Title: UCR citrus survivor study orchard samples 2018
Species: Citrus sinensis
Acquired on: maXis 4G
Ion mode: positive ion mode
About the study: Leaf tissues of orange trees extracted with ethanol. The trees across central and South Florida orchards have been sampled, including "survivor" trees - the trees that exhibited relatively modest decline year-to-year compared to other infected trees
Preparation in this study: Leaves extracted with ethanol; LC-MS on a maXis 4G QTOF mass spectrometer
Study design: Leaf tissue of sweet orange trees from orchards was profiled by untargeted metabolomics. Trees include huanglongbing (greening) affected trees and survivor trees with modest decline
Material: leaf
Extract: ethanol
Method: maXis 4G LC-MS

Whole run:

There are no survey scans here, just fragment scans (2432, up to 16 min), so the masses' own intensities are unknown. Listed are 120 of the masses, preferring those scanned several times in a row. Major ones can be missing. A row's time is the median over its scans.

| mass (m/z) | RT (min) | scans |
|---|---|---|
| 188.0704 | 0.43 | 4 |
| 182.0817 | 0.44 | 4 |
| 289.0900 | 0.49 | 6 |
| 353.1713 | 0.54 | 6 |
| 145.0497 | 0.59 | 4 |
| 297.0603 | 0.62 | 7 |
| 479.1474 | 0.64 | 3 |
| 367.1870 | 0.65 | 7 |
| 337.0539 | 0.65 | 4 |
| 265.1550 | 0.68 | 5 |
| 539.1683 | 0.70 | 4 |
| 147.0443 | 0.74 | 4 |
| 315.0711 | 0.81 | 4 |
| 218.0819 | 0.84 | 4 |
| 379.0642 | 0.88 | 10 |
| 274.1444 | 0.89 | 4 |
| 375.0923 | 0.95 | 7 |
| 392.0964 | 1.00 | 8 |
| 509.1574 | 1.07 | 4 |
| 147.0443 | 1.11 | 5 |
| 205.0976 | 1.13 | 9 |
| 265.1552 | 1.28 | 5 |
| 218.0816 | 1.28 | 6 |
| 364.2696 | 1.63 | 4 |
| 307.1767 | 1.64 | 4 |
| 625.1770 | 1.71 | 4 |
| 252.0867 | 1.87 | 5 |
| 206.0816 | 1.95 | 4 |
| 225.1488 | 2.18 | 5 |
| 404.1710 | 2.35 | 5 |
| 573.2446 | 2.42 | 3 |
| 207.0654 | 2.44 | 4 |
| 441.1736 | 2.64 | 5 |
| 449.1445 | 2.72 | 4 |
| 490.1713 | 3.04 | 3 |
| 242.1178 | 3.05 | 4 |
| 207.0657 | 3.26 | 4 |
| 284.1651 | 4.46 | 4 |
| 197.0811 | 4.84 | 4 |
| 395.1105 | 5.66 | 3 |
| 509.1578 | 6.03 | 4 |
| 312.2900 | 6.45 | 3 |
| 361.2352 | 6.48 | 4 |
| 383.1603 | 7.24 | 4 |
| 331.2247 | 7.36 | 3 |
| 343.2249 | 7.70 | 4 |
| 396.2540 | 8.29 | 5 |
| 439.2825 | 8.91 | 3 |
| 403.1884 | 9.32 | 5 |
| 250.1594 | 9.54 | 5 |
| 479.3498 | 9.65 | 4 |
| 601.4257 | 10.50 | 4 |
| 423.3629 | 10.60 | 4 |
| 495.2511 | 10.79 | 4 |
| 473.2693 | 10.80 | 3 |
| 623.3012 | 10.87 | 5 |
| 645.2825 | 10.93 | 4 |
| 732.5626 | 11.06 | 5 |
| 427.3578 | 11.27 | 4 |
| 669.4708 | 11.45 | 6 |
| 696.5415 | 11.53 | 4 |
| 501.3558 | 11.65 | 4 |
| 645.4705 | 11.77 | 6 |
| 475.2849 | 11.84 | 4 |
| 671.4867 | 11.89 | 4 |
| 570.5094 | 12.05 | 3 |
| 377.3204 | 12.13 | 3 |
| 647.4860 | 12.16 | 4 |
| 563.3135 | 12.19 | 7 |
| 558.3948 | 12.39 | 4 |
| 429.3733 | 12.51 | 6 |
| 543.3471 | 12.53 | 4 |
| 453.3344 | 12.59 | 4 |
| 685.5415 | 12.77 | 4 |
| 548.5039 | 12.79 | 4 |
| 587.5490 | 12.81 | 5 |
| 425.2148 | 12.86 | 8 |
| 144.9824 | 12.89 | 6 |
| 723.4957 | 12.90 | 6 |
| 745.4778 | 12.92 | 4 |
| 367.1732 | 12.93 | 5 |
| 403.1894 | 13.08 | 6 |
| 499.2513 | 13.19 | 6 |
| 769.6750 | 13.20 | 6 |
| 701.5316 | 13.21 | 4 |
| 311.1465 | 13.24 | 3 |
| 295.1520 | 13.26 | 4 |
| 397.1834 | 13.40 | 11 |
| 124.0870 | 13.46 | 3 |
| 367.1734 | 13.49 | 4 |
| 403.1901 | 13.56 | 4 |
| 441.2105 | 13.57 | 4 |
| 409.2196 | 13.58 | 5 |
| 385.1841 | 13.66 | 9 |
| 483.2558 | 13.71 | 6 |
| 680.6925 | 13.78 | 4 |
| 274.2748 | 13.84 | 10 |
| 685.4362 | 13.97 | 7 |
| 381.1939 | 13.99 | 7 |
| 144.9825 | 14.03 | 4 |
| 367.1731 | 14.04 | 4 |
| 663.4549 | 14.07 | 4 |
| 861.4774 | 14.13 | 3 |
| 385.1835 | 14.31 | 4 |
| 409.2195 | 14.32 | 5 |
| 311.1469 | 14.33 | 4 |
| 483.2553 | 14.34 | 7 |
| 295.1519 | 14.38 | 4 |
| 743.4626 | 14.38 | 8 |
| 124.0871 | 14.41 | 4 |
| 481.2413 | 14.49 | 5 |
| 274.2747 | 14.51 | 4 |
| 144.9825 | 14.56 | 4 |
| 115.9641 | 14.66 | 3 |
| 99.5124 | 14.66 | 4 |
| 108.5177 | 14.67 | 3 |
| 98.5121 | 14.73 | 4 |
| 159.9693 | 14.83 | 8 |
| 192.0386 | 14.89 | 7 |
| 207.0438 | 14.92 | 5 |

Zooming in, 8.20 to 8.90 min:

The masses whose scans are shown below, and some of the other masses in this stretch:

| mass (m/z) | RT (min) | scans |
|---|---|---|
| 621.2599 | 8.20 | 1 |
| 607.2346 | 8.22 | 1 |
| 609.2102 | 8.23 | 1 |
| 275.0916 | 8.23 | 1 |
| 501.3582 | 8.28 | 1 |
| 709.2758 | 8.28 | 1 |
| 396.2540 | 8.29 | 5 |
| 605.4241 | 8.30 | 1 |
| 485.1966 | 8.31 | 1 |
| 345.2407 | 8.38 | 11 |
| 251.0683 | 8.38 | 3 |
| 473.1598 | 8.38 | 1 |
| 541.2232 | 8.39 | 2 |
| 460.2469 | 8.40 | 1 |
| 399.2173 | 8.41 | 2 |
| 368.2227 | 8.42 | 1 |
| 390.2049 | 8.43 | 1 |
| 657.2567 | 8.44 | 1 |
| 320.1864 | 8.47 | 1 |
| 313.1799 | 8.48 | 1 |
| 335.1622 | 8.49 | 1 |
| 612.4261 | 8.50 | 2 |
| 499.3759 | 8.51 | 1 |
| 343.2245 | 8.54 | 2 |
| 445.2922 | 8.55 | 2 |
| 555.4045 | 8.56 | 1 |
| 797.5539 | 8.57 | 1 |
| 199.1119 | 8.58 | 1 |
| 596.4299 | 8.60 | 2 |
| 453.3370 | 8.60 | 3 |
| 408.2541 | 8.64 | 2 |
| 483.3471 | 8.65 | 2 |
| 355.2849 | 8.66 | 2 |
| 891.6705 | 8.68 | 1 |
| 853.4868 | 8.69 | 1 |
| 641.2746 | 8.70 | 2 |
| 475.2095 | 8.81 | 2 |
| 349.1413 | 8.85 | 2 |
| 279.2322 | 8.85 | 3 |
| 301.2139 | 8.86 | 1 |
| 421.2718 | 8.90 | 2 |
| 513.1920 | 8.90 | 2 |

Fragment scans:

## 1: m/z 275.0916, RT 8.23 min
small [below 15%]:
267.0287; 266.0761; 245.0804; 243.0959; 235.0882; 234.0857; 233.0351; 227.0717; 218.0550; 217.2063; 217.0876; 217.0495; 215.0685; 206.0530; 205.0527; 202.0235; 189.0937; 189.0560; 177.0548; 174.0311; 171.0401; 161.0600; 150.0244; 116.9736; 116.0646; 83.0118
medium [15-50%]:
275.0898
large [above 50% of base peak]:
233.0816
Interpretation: Ion formula probably C15H15O5+. This spectrum alone may not be enough to confirm it. Estimated probability 0.61.
Peak assignments:
m/z 177.0548 C10H9O3+
m/z 217.0495 C12H9O4+
m/z 233.0816 C13H13O4+
m/z 275.0898 precursor
Chance of each structure for C15H14O5 [M+H]+:
CC(=O)CC(=O)c1c(C)cc2cc(O)cc(O)c2c1O 0.09
3,6,9-trihydroxy-3,7-dimethyl-2H-benzo[f]chromen-1-one, Cc1cc(O)cc2c3c(cc(O)c12)OC(C)(O)CC3=O 0.03
other 0.88

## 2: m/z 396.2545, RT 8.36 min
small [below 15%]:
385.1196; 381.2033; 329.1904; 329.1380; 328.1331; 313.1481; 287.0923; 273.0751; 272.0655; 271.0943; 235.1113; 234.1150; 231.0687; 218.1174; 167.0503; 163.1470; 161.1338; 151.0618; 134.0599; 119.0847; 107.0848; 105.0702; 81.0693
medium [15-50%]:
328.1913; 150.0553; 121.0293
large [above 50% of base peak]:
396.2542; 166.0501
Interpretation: Ion formula probably C25H34NO3+. A better scan would help confirm this. Estimated probability 0.56.
Peak assignments:
m/z 81.0693 C6H9+
m/z 121.0293 C7H5O2+
m/z 150.0553 C8H8NO2+
m/z 166.0501 C8H8NO3+
m/z 218.1174 C13H16NO2+
m/z 328.1913 C20H26NO3+
m/z 396.2542 precursor

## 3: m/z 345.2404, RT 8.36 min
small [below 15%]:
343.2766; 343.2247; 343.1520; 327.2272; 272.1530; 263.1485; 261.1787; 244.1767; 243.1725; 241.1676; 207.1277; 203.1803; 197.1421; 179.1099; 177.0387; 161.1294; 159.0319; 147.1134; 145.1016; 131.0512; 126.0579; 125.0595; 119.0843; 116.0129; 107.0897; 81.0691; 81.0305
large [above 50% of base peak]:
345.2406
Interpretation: Ion formula probably C20H34NaO3+.

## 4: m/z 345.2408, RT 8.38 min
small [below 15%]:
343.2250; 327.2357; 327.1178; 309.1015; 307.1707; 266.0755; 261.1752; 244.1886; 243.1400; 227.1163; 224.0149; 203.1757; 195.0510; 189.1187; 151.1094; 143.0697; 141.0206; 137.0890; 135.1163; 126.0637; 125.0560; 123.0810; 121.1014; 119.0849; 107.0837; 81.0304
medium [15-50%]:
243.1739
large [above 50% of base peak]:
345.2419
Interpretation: Ion formula probably C20H34NaO3+. Estimated probability 0.59.
Peak assignments:
m/z 81.0304 C3H6NaO+
m/z 119.0849 C9H11+
m/z 121.1014 C9H13+
m/z 123.0810 C8H11O+
m/z 135.1163 C10H15+
m/z 143.0697 C7H11O3+
m/z 151.1094 C8H16NaO+
m/z 243.1739 C17H23O+
m/z 345.2419 precursor

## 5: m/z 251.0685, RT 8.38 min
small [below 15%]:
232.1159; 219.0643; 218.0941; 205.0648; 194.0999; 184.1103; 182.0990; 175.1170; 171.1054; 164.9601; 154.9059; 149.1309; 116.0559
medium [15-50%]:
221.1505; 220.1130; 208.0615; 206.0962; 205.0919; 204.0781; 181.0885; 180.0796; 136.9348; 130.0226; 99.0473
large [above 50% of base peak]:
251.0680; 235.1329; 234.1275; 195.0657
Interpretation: Neutral losses: HNCO to 208.0615.

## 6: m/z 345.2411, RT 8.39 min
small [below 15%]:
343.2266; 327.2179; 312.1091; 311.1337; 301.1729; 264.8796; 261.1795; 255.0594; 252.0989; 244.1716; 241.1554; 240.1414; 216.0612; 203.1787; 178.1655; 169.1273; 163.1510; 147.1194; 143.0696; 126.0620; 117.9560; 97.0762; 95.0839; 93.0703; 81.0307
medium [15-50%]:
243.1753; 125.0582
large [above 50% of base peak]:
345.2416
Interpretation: C20H34NaO3+; most likely C20H34O3 as [M+Na]+. No structure assigned. Estimated probability 0.78.
Peak assignments:
m/z 81.0307 C3H6NaO+
m/z 93.0703 C7H9+
m/z 125.0582 C5H10NaO2+
m/z 143.0696 C7H11O3+
m/z 203.1787 C15H23+
m/z 243.1753 C17H23O+
m/z 345.2416 precursor
Chance of each structure for C20H34O3 [M+Na]+:
CC(C)CC(=O)OC1CC2(C)OC(C)(C)C1CC1C(C)CCC12 0.11
CC1=CCC2(C)CCC(O)(C(C)C)C2C(OC(=O)CC(C)C)C1 0.05
CCC(C)C(=O)OC(C)(C)C12CC3CC(C1)C(C(C)(C)O)(C3)C2 0.04
other 0.80

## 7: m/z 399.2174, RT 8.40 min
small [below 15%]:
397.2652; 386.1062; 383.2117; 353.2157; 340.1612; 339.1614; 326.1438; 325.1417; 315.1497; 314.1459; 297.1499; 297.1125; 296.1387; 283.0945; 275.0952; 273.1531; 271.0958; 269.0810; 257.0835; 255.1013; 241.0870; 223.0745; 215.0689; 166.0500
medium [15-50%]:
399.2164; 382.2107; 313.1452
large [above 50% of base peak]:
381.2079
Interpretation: Ion formula probably C24H31O5+. A better scan would help confirm this.

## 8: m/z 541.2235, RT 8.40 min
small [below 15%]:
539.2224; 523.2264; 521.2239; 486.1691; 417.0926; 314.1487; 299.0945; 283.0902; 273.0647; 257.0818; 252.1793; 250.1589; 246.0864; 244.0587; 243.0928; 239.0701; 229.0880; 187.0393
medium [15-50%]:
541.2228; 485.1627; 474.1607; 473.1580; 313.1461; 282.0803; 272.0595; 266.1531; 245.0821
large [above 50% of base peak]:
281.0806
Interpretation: Ion formula C33H33O7+; adduct and structure open. A better scan would help confirm this.

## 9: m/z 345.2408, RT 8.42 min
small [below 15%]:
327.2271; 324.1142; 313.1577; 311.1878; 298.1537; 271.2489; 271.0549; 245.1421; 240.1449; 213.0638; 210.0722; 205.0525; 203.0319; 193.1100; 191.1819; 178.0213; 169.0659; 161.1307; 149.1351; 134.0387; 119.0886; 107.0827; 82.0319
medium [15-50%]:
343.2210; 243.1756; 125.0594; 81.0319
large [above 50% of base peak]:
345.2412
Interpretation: Ion formula probably C20H34NaO3+.

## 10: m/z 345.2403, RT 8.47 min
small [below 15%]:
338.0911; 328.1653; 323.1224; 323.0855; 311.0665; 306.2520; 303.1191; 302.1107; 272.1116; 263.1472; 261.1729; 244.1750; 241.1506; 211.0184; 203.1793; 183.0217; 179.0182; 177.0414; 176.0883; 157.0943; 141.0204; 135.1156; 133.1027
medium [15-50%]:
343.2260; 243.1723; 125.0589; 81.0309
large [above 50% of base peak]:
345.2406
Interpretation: Ion formula probably C20H34NaO3+. Estimated probability 0.64.
Peak assignments:
m/z 81.0309 C3H6NaO+
m/z 125.0589 C7H9O2+
m/z 203.1793 C15H23+
m/z 243.1723 C15H24NaO+
m/z 345.2406 precursor

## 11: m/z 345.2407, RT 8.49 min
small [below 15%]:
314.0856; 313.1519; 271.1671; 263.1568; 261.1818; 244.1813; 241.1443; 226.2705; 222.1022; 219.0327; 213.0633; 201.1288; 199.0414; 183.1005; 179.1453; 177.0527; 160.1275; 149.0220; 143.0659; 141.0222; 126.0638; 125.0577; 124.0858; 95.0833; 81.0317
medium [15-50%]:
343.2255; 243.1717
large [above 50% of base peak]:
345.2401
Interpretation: Ion formula probably C20H34NaO3+.

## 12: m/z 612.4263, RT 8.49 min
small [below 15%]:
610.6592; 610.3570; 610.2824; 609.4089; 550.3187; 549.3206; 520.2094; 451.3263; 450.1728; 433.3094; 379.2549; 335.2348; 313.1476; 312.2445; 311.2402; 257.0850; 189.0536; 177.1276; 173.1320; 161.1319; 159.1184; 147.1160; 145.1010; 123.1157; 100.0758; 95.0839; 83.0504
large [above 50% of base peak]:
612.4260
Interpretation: Ion formula probably C37H58NO6+.

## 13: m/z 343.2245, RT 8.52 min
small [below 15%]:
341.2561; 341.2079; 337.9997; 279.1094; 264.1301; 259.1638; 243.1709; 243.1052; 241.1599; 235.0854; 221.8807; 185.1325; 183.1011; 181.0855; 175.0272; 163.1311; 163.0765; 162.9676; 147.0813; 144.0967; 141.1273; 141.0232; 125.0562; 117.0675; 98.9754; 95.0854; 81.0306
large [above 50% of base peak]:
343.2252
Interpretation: Ion formula probably C20H32NaO3+.

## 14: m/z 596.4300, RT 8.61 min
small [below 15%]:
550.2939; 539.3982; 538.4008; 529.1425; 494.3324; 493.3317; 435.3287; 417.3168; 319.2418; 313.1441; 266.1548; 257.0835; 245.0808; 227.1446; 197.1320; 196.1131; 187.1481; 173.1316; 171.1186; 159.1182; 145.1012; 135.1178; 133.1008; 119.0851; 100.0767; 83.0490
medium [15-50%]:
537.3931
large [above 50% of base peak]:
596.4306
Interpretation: Ion formula probably C37H58NO5+. This ion alone may not settle the call. Estimated probability 0.60.
Peak assignments:
m/z 83.0490 C5H7O+
m/z 100.0767 C5H10NO+
m/z 119.0851 C9H11+
m/z 133.1008 C10H13+
m/z 135.1178 C10H15+
m/z 145.1012 C11H13+
m/z 187.1481 C14H19+
m/z 196.1131 C14H14N+
m/z 197.1320 C15H17+
m/z 245.0808 C14H13O4+
m/z 257.0835 C18H11NO+•
m/z 266.1548 C18H20NO+
m/z 313.1441 C19H21O4+
m/z 319.2418 C24H31+
m/z 417.3168 C30H41O+
m/z 493.3317 C32H45O4+
m/z 537.3931 C35H53O4+
m/z 538.4008 C35H54O4+•
m/z 596.4306 precursor

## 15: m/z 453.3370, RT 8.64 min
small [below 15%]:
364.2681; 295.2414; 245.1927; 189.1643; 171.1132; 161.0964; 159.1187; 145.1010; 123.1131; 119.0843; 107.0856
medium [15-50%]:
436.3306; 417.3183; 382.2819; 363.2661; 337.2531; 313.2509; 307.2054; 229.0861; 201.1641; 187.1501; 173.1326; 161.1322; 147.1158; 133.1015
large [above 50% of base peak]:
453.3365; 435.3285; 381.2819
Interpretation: Ion formula C30H45O3+; adduct and structure open. A better scan would help confirm this.

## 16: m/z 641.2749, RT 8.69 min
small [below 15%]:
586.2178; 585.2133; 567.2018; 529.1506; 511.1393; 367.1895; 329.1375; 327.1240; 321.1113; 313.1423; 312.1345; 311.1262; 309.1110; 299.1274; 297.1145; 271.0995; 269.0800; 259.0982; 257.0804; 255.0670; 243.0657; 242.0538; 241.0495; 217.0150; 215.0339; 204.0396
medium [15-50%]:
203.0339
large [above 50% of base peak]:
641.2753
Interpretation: Ion formula probably C38H41O9+. Estimated probability 0.69.
Peak assignments:
m/z 203.0339 C11H7O4+
m/z 215.0339 C12H7O4+
m/z 241.0495 C14H9O4+
m/z 243.0657 C14H11O4+
m/z 257.0804 C15H13O4+
m/z 269.0800 C16H13O4+
m/z 299.1274 C18H19O4+
m/z 321.1113 C20H17O4+
m/z 327.1240 C19H19O5+
m/z 329.1375 C19H21O5+
m/z 367.1895 C23H27O4+
m/z 511.1393 C30H23O8+
m/z 529.1506 C30H25O9+
m/z 567.2018 C34H31O8+
m/z 585.2133 C34H33O9+
m/z 641.2753 precursor
Chance of each structure for C38H40O9 [M+H]+:
furobinordentatin, C=CC(C)(C)c1c2c(c(O)c3ccc(=O)oc13)C1OC3c4c(c(C(C)(C)C=C)c5oc(=O)ccc5c4O)OC(C)(C)C3C1C(C)(C)O2 0.13
C=CC(C)(C)c1c2c(c(O)c3ccc(=O)oc13)C(c1cc3c(O)c4c(c(C(C)(C)C5CO5)c3oc1=O)OC(C)(C)C=C4)CC(C)(C)O2 (in silico) 0.03
other 0.84

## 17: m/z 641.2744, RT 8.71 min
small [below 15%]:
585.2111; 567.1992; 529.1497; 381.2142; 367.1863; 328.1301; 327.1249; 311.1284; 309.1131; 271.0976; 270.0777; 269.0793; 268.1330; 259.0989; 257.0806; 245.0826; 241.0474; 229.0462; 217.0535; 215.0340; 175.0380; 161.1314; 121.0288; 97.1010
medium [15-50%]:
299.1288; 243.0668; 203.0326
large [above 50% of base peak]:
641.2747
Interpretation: Ion formula probably C38H41O9+.

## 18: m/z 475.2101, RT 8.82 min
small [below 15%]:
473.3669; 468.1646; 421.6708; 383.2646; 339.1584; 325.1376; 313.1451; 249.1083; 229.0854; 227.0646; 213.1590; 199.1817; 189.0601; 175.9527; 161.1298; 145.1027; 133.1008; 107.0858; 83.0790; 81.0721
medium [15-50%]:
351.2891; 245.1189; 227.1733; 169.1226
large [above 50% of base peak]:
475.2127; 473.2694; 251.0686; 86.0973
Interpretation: Fragments with one fitting formula: 169.1226 C10H17O2+, 133.1008 C10H13+, 107.0858 C8H11+.

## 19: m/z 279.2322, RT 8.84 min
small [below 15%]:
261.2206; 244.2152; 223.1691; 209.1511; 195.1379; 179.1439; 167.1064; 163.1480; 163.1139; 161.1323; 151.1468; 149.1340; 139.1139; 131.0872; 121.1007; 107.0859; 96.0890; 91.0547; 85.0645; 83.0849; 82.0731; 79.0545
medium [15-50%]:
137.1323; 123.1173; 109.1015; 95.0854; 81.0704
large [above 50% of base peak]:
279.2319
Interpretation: Likely the lipid FA 18:3 (C18H30O2, [M+H]+). Estimated probability 0.81.
Peak assignments:
m/z 79.0545 C6H7+
m/z 81.0704 C6H9+
m/z 83.0849 C6H11+
m/z 85.0645 C5H9O+
m/z 91.0547 C7H7+
m/z 95.0854 C7H11+
m/z 107.0859 C8H11+
m/z 109.1015 C8H13+
m/z 121.1007 C9H13+
m/z 123.1173 C9H15+
m/z 137.1323 C10H17+
m/z 161.1323 C12H17+
m/z 163.1480 C12H19+
m/z 167.1064 C10H15O2+
m/z 179.1439 C12H19O+
m/z 195.1379 C12H19O2+
m/z 223.1691 C14H23O2+
m/z 261.2206 C18H29O+
m/z 279.2319 precursor

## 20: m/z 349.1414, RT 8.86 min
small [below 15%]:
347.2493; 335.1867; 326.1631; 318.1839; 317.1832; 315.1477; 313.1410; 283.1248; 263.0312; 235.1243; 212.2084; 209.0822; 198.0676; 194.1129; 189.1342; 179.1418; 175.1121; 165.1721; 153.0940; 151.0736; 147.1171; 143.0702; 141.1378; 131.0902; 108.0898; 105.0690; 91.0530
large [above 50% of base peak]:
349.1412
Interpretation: Fragments with one fitting formula: 147.1171 C11H15+, 143.0702 C7H11O3+.

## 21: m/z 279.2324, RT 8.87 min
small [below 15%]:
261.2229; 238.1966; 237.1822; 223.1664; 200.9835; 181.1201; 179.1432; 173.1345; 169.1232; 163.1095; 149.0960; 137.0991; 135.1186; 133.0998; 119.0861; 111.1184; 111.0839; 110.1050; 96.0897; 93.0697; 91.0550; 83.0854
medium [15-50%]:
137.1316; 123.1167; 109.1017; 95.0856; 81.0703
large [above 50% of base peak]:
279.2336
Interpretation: Likely the lipid FA 18:3 (C18H30O2, [M+H]+). Estimated probability 0.79.
Peak assignments:
m/z 81.0703 C6H9+
m/z 83.0854 C6H11+
m/z 91.0550 C7H7+
m/z 93.0697 C7H9+
m/z 95.0856 C7H11+
m/z 109.1017 C8H13+
m/z 119.0861 C9H11+
m/z 123.1167 C9H15+
m/z 137.1316 C10H17+
m/z 149.0960 C10H13O+
m/z 169.1232 C10H17O2+
m/z 179.1432 C12H19O+
m/z 279.2336 precursor

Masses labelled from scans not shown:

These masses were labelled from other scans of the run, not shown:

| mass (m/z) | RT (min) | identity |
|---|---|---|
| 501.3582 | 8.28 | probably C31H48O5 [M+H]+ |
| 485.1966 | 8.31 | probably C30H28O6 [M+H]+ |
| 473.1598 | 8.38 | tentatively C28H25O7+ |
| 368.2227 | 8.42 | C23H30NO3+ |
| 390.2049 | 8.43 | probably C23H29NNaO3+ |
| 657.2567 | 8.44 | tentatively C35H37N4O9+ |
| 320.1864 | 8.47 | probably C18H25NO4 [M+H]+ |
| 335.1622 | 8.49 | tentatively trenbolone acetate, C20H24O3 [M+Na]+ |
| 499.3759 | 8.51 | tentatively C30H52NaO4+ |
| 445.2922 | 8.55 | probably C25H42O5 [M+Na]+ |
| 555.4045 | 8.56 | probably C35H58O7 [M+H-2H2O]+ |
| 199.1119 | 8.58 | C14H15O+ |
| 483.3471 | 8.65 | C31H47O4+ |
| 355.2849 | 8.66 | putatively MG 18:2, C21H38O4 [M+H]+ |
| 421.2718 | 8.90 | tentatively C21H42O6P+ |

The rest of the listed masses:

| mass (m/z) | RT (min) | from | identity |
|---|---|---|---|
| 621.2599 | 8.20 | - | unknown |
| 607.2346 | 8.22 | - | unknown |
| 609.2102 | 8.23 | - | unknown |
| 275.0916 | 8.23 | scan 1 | tentatively C15H15O5+ |
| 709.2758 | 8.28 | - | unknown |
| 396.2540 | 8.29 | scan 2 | tentatively C25H34NO3+ |
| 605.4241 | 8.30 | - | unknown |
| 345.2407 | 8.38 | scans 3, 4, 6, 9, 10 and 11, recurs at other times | probably C20H34O3 [M+Na]+ (perhaps background, or a peak's tail) |
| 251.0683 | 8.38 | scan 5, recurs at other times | unknown (perhaps background, or a peak's tail) |
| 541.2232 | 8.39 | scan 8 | probably C33H33O7+ |
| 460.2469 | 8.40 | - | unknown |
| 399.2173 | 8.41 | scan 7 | tentatively C24H31O5+ |
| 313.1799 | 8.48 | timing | probably [M+H]+ of the molecule that gives 335.1622 (tentatively trenbolone acetate) |
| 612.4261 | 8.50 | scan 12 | tentatively C37H58NO6+ |
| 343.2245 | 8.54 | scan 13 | tentatively C20H32NaO3+ |
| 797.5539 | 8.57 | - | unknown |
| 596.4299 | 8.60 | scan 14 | tentatively C37H58NO5+ |
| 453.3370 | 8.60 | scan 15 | probably C30H45O3+ |
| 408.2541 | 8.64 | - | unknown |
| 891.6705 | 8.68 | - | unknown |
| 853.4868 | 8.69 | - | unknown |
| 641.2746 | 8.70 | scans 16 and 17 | tentatively C38H41O9+ |
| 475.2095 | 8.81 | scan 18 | unknown |
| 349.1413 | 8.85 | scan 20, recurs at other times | unknown (perhaps background, or a peak's tail) |
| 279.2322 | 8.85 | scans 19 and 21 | likely FA 18:3, C18H30O2 [M+H]+ |
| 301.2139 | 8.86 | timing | probably [M+Na]+ of the molecule that gives 279.2322 (likely FA 18:3) |
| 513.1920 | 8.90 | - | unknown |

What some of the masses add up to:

- At 8.49 min, 2 masses probably come from one molecule, tentatively trenbolone acetate (C20H24O3): 335.1622 [M+Na]+ and 313.1799 [M+H]+.
- At 8.85 min, 2 masses probably come from one molecule, likely FA 18:3 (C18H30O2): 279.2322 [M+H]+ and 301.2139 [M+Na]+.